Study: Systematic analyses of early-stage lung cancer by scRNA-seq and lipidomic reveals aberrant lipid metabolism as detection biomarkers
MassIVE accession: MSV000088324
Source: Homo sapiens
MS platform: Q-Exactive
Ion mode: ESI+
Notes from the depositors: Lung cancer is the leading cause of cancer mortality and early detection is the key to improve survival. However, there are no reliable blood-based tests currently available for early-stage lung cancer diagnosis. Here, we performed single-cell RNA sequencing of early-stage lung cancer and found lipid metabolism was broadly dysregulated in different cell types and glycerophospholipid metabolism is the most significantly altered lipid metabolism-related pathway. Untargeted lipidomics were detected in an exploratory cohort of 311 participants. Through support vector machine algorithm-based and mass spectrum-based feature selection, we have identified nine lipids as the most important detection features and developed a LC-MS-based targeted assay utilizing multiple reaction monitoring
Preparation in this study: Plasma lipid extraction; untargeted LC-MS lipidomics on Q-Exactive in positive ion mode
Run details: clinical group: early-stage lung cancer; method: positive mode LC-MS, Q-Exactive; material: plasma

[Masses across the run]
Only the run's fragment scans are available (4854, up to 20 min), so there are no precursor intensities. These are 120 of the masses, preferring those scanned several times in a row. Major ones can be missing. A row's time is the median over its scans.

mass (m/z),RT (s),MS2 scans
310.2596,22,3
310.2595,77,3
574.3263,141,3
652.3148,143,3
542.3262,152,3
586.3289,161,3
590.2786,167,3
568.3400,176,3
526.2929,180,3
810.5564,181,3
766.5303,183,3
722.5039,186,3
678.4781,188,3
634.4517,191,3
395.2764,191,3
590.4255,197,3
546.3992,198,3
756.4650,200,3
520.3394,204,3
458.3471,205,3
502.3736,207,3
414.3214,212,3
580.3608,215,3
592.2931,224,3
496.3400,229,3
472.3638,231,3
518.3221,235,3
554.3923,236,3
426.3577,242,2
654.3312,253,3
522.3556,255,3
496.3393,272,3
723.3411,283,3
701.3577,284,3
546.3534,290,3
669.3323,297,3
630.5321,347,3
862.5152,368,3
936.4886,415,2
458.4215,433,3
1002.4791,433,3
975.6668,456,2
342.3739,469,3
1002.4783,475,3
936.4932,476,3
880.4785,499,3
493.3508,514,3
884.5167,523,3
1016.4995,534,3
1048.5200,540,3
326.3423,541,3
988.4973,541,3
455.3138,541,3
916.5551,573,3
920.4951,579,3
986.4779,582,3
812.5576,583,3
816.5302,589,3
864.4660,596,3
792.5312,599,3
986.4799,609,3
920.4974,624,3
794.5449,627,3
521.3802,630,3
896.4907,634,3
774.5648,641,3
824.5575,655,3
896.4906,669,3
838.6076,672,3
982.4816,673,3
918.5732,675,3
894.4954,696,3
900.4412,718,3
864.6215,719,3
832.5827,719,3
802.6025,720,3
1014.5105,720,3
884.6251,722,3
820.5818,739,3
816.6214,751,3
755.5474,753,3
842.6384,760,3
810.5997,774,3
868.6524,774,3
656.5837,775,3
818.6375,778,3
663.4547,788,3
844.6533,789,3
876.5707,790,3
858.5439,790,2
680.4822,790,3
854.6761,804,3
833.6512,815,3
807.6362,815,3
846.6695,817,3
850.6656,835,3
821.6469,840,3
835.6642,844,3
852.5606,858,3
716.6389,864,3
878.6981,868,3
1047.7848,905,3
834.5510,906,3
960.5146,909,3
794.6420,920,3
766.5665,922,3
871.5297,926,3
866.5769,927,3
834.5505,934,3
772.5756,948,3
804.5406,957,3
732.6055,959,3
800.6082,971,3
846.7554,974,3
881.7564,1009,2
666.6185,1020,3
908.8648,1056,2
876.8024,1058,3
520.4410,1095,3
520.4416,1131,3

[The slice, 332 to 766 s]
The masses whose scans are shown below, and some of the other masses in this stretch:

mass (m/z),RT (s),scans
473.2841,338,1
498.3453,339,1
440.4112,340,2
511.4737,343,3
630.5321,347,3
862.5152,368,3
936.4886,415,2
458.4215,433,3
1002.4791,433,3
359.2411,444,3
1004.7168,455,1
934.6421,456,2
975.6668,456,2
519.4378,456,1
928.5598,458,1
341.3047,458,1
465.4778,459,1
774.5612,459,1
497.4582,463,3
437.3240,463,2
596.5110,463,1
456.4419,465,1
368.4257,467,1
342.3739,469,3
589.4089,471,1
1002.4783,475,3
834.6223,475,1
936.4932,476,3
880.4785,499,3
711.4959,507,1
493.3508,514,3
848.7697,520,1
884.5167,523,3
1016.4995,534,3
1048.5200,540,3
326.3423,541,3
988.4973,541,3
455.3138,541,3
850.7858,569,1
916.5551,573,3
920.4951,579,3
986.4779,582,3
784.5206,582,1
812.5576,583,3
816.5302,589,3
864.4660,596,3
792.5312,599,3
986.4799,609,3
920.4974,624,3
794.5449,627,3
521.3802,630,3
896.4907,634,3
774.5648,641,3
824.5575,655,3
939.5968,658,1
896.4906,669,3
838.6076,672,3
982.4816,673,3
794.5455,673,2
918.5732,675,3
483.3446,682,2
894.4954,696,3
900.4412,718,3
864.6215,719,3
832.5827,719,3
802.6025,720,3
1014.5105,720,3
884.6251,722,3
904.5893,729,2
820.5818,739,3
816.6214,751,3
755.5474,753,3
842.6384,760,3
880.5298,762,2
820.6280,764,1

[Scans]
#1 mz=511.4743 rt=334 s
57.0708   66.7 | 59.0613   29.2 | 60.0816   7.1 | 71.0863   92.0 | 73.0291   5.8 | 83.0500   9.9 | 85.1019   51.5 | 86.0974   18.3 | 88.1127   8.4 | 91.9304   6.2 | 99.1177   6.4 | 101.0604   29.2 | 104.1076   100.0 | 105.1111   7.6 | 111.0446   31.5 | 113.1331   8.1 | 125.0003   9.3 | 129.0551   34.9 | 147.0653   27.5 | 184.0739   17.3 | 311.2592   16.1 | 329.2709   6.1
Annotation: Low-mass fragments fit 113.1331 C8H17+, 104.1076 C5H14NO+, 99.1177 C7H15+, 88.1127 C5H14N+, 86.0974 C5H12N+, 85.1019 C6H13+, 73.0291 C3H5O2+, 71.0863 C5H11+, 60.0816 C3H10N+, 59.0613 C2H7N2+, 57.0708 C4H9+.

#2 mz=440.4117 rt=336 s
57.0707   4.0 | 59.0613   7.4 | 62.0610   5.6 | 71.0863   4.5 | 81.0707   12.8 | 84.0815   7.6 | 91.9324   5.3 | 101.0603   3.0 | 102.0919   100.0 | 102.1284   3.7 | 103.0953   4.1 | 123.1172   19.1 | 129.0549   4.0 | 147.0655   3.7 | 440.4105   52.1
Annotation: Formula candidates: C27H54NO3+ 0.61. If right, neutral C27H53NO3, [M+H]+. Under C27H54NO3+: assigned product ions: 129.0549 C6H9O3+, 123.1172 C9H15+, 102.0919 C5H12NO+, 84.0815 C5H10N+, 81.0707 C6H9+, 71.0863 C5H11+, 62.0610 C2H8NO+, 57.0707 C4H9+. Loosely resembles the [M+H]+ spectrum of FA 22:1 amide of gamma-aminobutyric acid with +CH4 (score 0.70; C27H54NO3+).

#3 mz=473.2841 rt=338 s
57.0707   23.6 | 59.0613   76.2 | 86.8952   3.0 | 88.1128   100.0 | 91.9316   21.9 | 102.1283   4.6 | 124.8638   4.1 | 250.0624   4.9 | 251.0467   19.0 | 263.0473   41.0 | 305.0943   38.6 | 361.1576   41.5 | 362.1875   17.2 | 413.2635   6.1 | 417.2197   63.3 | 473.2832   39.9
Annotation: Low-mass fragments fit 88.1128 C5H14N+, 59.0613 C2H7N2+, 57.0707 C4H9+.

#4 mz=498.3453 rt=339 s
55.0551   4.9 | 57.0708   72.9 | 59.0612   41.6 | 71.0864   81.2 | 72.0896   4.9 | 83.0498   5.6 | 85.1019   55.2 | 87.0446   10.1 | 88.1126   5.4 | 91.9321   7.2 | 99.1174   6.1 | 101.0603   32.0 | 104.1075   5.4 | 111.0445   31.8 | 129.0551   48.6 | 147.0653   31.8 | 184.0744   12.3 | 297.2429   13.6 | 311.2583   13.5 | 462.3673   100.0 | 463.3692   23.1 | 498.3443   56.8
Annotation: Low-mass fragments fit 104.1075 C5H14NO+, 99.1174 C7H15+, 88.1126 C5H14N+, 87.0446 C4H7O2+, 85.1019 C6H13+, 71.0864 C5H11+, 59.0612 C2H7N2+, 57.0708 C4H9+.

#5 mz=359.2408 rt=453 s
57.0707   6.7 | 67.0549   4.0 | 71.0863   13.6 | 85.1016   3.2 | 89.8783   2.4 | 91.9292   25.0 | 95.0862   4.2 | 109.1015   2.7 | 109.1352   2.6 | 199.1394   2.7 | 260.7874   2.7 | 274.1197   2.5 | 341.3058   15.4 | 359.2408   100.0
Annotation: Composition C17H36NaO6+; not identified further. This ion alone may not settle the call.

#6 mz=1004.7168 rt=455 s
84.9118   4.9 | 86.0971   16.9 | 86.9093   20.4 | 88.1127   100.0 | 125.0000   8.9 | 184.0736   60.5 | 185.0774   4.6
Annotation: Low-mass fragments fit 88.1127 C5H14N+, 86.0971 C5H12N+.

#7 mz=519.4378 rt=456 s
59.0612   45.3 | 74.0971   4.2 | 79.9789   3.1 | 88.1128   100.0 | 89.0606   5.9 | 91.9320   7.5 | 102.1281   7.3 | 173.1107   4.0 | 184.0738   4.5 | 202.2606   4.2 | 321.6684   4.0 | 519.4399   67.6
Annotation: Composition C31H60NaO4+; not identified further. This ion alone may not settle the call. Some main peaks are unassigned, so the spectrum may be mixed.

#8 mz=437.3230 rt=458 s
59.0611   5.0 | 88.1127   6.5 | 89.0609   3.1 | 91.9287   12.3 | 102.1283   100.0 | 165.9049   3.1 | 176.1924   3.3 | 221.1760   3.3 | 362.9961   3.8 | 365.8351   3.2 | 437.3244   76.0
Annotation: Low-mass fragments fit 102.1283 C6H16N+, 88.1127 C5H14N+.

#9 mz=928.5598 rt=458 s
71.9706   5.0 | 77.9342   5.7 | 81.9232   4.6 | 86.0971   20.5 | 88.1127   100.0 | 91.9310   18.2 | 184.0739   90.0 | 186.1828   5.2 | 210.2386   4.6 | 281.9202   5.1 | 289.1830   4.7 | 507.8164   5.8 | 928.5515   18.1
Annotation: Low-mass fragments fit 88.1127 C5H14N+, 86.0971 C5H12N+.

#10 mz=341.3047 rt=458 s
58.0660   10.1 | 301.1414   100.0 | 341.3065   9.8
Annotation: Best ion formula, uncertain: C21H41O3+. The call may need more than this one scan. Some main peaks are unassigned, so the spectrum may be mixed.

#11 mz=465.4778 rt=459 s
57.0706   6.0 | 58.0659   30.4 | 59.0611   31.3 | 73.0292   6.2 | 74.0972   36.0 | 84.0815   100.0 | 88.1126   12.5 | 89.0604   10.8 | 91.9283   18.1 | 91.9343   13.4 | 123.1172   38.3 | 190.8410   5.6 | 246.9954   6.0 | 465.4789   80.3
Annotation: Best ion formula, uncertain: C30H61N2O+.
Peaks:
  m/z 57.0706 C4H9+
  m/z 58.0659 C3H8N+
  m/z 59.0611 C2H7N2+
  m/z 74.0972 C4H12N+
  m/z 84.0815 C5H10N+
  m/z 88.1126 C5H14N+
  m/z 123.1172 C9H15+
  m/z 465.4789 precursor

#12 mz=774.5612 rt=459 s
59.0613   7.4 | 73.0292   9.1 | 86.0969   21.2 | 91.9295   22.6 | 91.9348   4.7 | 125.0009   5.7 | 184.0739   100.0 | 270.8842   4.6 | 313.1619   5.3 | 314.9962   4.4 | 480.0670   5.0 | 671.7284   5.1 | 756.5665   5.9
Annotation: Likely the lipid PC 34:2;O (C42H80NO9P, [M+H]+).
Peaks:
  m/z 73.0292 C3H5O2+
  m/z 86.0969 C5H12N+
  m/z 125.0009 C2H6O4P+
  m/z 184.0739 C5H15NO4P+
  m/z 313.1619 C23H21O+

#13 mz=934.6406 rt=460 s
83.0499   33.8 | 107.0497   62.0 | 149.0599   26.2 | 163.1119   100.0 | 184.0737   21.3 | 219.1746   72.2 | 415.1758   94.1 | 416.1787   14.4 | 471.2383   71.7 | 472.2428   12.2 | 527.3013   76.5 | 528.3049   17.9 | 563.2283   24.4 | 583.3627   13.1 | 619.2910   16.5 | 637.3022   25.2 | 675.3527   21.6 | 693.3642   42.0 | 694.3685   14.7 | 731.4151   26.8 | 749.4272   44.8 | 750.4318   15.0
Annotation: [M+NH4]+ of C56H84O10, probably CC(C)(C)c1cc(CCC(=O)OCC(CO)(COC(=O)CCc2cc(C(C)(C)C)c(O)c(C(C)(C)C)c2)COC(=O)CCc2cc(C(C)(C)C)c(O)c(C(C)(C)C)c2)cc(C(C)(C)C)c1O.
Peaks:
  m/z 83.0499 C5H7O+
  m/z 107.0497 C7H7O+ hydroxybenzyl
  m/z 149.0599 C9H9O2+
  m/z 163.1119 C11H15O+
  m/z 219.1746 C15H23O+ (*Cc1cc(C(C)(C)C)c(O)c(C(C)(C)C)c1)
  m/z 415.1758 C23H27O7+
  m/z 471.2383 C27H35O7+
  m/z 527.3013 C31H43O7+
  m/z 583.3627 C35H51O7+
  m/z 637.3022 C36H45O10+
  m/z 693.3642 C40H53O10+
  m/z 749.4272 C44H61O10+ loss of C12H27N
Chance of each structure for C56H84O10 [M+NH4]+:
  CC(C)(C)c1cc(CCC(=O)OCC(CO)(COC(=O)CCc2cc(C(C)(C)C)c(O)c(C(C)(C)C)c2)COC(=O)CCc2cc(C(C)(C)C)c(O)c(C(C)(C)C)c2)cc(C(C)(C)C)c1O 74%
  none of these 26%

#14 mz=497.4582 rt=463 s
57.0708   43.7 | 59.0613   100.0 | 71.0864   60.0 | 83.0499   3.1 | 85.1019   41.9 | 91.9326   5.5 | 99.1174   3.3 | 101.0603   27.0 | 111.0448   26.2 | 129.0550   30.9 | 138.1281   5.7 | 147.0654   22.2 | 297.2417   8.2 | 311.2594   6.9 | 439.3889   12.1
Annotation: Composition C31H61O4+; not identified further. Class: Fatty Acyls.
Peaks:
  m/z 57.0708 C4H9+
  m/z 71.0864 C5H11+
  m/z 85.1019 C6H13+
  m/z 101.0603 C5H9O2+
  m/z 111.0448 C6H7O2+
  m/z 129.0550 C6H9O3+
  m/z 147.0654 C6H11O4+
  m/z 311.2594 C19H35O3+ loss of C12H26O

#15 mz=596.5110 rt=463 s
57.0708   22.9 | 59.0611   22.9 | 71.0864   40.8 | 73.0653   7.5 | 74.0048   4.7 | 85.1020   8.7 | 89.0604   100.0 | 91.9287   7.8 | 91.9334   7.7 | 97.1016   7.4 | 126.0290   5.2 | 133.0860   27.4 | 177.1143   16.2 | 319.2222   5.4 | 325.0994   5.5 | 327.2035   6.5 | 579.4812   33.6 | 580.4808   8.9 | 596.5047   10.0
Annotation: [M+NH4]+ of C32H66O8; a weak lead is CCCCCCCCCCCCCCCCCCOCCOCCOCCOCCOCCOCCOCCO or something close to it. Class: Organooxygen compounds.
Peaks:
  m/z 57.0708 C4H9+
  m/z 71.0864 C5H11+
  m/z 73.0653 C4H9O+
  m/z 85.1020 C6H13+
  m/z 97.1016 C7H13+
  m/z 327.2035 C14H31O8+
  m/z 580.4808 C31H66NO8+ loss of CH4

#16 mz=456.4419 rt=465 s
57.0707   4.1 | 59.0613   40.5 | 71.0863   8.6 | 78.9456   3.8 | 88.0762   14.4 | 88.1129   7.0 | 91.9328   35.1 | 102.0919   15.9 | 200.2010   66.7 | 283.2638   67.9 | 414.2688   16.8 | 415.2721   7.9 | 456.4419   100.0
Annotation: Best ion formula, uncertain: C28H58NO3+.
Peaks:
  m/z 57.0707 C4H9+
  m/z 71.0863 C5H11+
  m/z 200.2010 C12H26NO+
  m/z 283.2638 C18H35O2+ loss of C10H23NO
  m/z 456.4419 precursor

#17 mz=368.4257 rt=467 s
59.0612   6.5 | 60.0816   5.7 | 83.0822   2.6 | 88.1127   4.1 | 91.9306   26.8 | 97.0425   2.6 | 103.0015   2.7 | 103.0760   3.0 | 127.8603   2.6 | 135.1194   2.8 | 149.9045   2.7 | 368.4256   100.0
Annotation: Composition C25H54N+; not identified further. A better scan would help confirm this.

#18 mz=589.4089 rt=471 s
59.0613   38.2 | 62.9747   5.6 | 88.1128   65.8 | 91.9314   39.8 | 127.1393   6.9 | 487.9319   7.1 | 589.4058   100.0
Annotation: Best ion formula, uncertain: C33H58NaO7+. This ion alone may not settle the call. Some main peaks are unassigned, so the spectrum may be mixed.

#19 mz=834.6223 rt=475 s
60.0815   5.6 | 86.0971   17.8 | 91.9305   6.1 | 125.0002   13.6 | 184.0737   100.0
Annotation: A weak lead: PC 37:1;O2, C45H88NO10P, [M+H]+.
Peaks:
  m/z 60.0815 C3H10N+
  m/z 86.0971 C5H12N+
  m/z 125.0002 C2H6O4P+
  m/z 184.0737 C5H15NO4P+

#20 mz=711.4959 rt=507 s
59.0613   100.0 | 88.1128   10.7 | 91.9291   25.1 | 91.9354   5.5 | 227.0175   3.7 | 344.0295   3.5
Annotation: Best ion formula, uncertain: C42H67N2O7+. This ion alone may not settle the call.
Peaks:
  m/z 59.0613 C2H7N2+
  m/z 88.1128 C5H14N+

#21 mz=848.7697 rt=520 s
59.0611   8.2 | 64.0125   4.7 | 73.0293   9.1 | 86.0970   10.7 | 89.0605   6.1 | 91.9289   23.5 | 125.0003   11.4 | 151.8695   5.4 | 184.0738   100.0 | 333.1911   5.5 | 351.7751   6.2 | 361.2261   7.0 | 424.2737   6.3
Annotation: Low-mass fragments fit 89.0605 C4H9O2+, 86.0970 C5H12N+, 73.0293 C3H5O2+, 59.0611 C2H7N2+.

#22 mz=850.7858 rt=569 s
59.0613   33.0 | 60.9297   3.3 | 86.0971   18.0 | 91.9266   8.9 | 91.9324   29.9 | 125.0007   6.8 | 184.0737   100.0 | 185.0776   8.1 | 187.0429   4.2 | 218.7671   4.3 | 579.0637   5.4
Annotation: Low-mass fragments fit 86.0971 C5H12N+, 59.0613 C2H7N2+.

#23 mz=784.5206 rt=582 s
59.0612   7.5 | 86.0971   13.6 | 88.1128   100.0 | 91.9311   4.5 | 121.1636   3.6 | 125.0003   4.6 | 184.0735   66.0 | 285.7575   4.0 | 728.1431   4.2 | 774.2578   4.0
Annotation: Low-mass fragments fit 88.1128 C5H14N+, 86.0971 C5H12N+, 59.0612 C2H7N2+.

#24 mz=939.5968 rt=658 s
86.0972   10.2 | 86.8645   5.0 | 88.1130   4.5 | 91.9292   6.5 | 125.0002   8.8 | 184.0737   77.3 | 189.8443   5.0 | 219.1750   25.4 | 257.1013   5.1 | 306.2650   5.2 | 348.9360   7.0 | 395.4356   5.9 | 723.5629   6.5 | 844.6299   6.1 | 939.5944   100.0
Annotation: Low-mass fragments fit 88.1130 C5H14N+, 86.0972 C5H12N+.

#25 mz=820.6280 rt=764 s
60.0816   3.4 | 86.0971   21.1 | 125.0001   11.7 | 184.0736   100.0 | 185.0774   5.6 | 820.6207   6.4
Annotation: Low-mass fragments fit 86.0971 C5H12N+. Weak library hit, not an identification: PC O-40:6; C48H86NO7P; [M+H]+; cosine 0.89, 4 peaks.

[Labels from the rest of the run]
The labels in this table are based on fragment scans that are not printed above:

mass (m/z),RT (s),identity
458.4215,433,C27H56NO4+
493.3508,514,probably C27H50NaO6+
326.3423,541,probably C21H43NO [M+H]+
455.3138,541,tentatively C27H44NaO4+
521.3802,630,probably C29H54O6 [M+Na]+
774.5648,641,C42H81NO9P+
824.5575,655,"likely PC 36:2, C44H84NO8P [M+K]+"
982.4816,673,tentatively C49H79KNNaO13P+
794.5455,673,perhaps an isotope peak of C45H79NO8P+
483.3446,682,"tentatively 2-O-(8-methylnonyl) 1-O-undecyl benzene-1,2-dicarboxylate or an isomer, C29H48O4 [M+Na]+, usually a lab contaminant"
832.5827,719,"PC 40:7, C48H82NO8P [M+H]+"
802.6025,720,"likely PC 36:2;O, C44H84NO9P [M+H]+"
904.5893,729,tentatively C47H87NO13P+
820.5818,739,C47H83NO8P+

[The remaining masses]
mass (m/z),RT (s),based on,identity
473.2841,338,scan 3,unknown
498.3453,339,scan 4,unknown
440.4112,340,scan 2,unknown
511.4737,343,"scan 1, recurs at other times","unknown (perhaps background, or a peak's tail)"
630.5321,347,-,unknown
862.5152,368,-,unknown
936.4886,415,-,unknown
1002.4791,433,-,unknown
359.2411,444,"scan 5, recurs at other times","probably C17H36NaO6+ (perhaps background, or a peak's tail)"
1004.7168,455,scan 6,unknown
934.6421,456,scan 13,"likely CC(C)(C)c1cc(CCC(=O)OCC(CO)(COC(=O)CCc2cc(C(C)(C)C)c(O)c(C(C)(C)C)c2)COC(=O)CCc2cc(C(C)(C)C)c(O)c(C(C)(C)C)c2)cc(C(C)(C)C)c1O, C56H84O10 [M+NH4]+, usually a lab contaminant"
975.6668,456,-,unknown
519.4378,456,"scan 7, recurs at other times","probably C31H60NaO4+ (the spectrum may be mixed) (perhaps background, or a peak's tail)"
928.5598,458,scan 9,unknown
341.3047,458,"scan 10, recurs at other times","tentatively C21H41O3+ (the spectrum may be mixed) (perhaps background, or a peak's tail)"
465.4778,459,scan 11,tentatively C30H61N2O+
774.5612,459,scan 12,"likely PC 34:2;O, C42H80NO9P [M+H]+"
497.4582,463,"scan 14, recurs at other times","C31H61O4+ (perhaps background, or a peak's tail)"
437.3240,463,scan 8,unknown
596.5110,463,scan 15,"tentatively CCCCCCCCCCCCCCCCCCOCCOCCOCCOCCOCCOCCOCCO or an isomer, C32H66O8 [M+NH4]+, usually a lab contaminant"
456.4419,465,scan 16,tentatively C28H58NO3+
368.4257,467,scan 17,probably C25H54N+
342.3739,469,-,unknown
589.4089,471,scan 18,tentatively C33H58NaO7+ (the spectrum may be mixed)
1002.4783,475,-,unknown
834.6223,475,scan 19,"tentatively PC 37:1;O2, C45H88NO10P [M+H]+"
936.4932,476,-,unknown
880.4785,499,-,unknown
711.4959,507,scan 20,tentatively C42H67N2O7+
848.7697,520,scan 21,unknown
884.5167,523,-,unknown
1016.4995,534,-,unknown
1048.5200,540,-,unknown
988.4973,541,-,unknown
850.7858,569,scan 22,unknown
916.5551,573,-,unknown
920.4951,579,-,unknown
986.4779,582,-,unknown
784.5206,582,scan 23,unknown
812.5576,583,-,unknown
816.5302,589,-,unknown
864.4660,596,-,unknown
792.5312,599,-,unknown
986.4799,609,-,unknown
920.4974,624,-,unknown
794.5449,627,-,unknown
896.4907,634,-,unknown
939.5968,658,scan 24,unknown
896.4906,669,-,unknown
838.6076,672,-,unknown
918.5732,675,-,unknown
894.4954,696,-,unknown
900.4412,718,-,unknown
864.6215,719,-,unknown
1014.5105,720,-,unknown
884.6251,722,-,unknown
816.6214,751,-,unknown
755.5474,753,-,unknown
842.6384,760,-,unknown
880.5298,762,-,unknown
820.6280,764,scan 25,unknown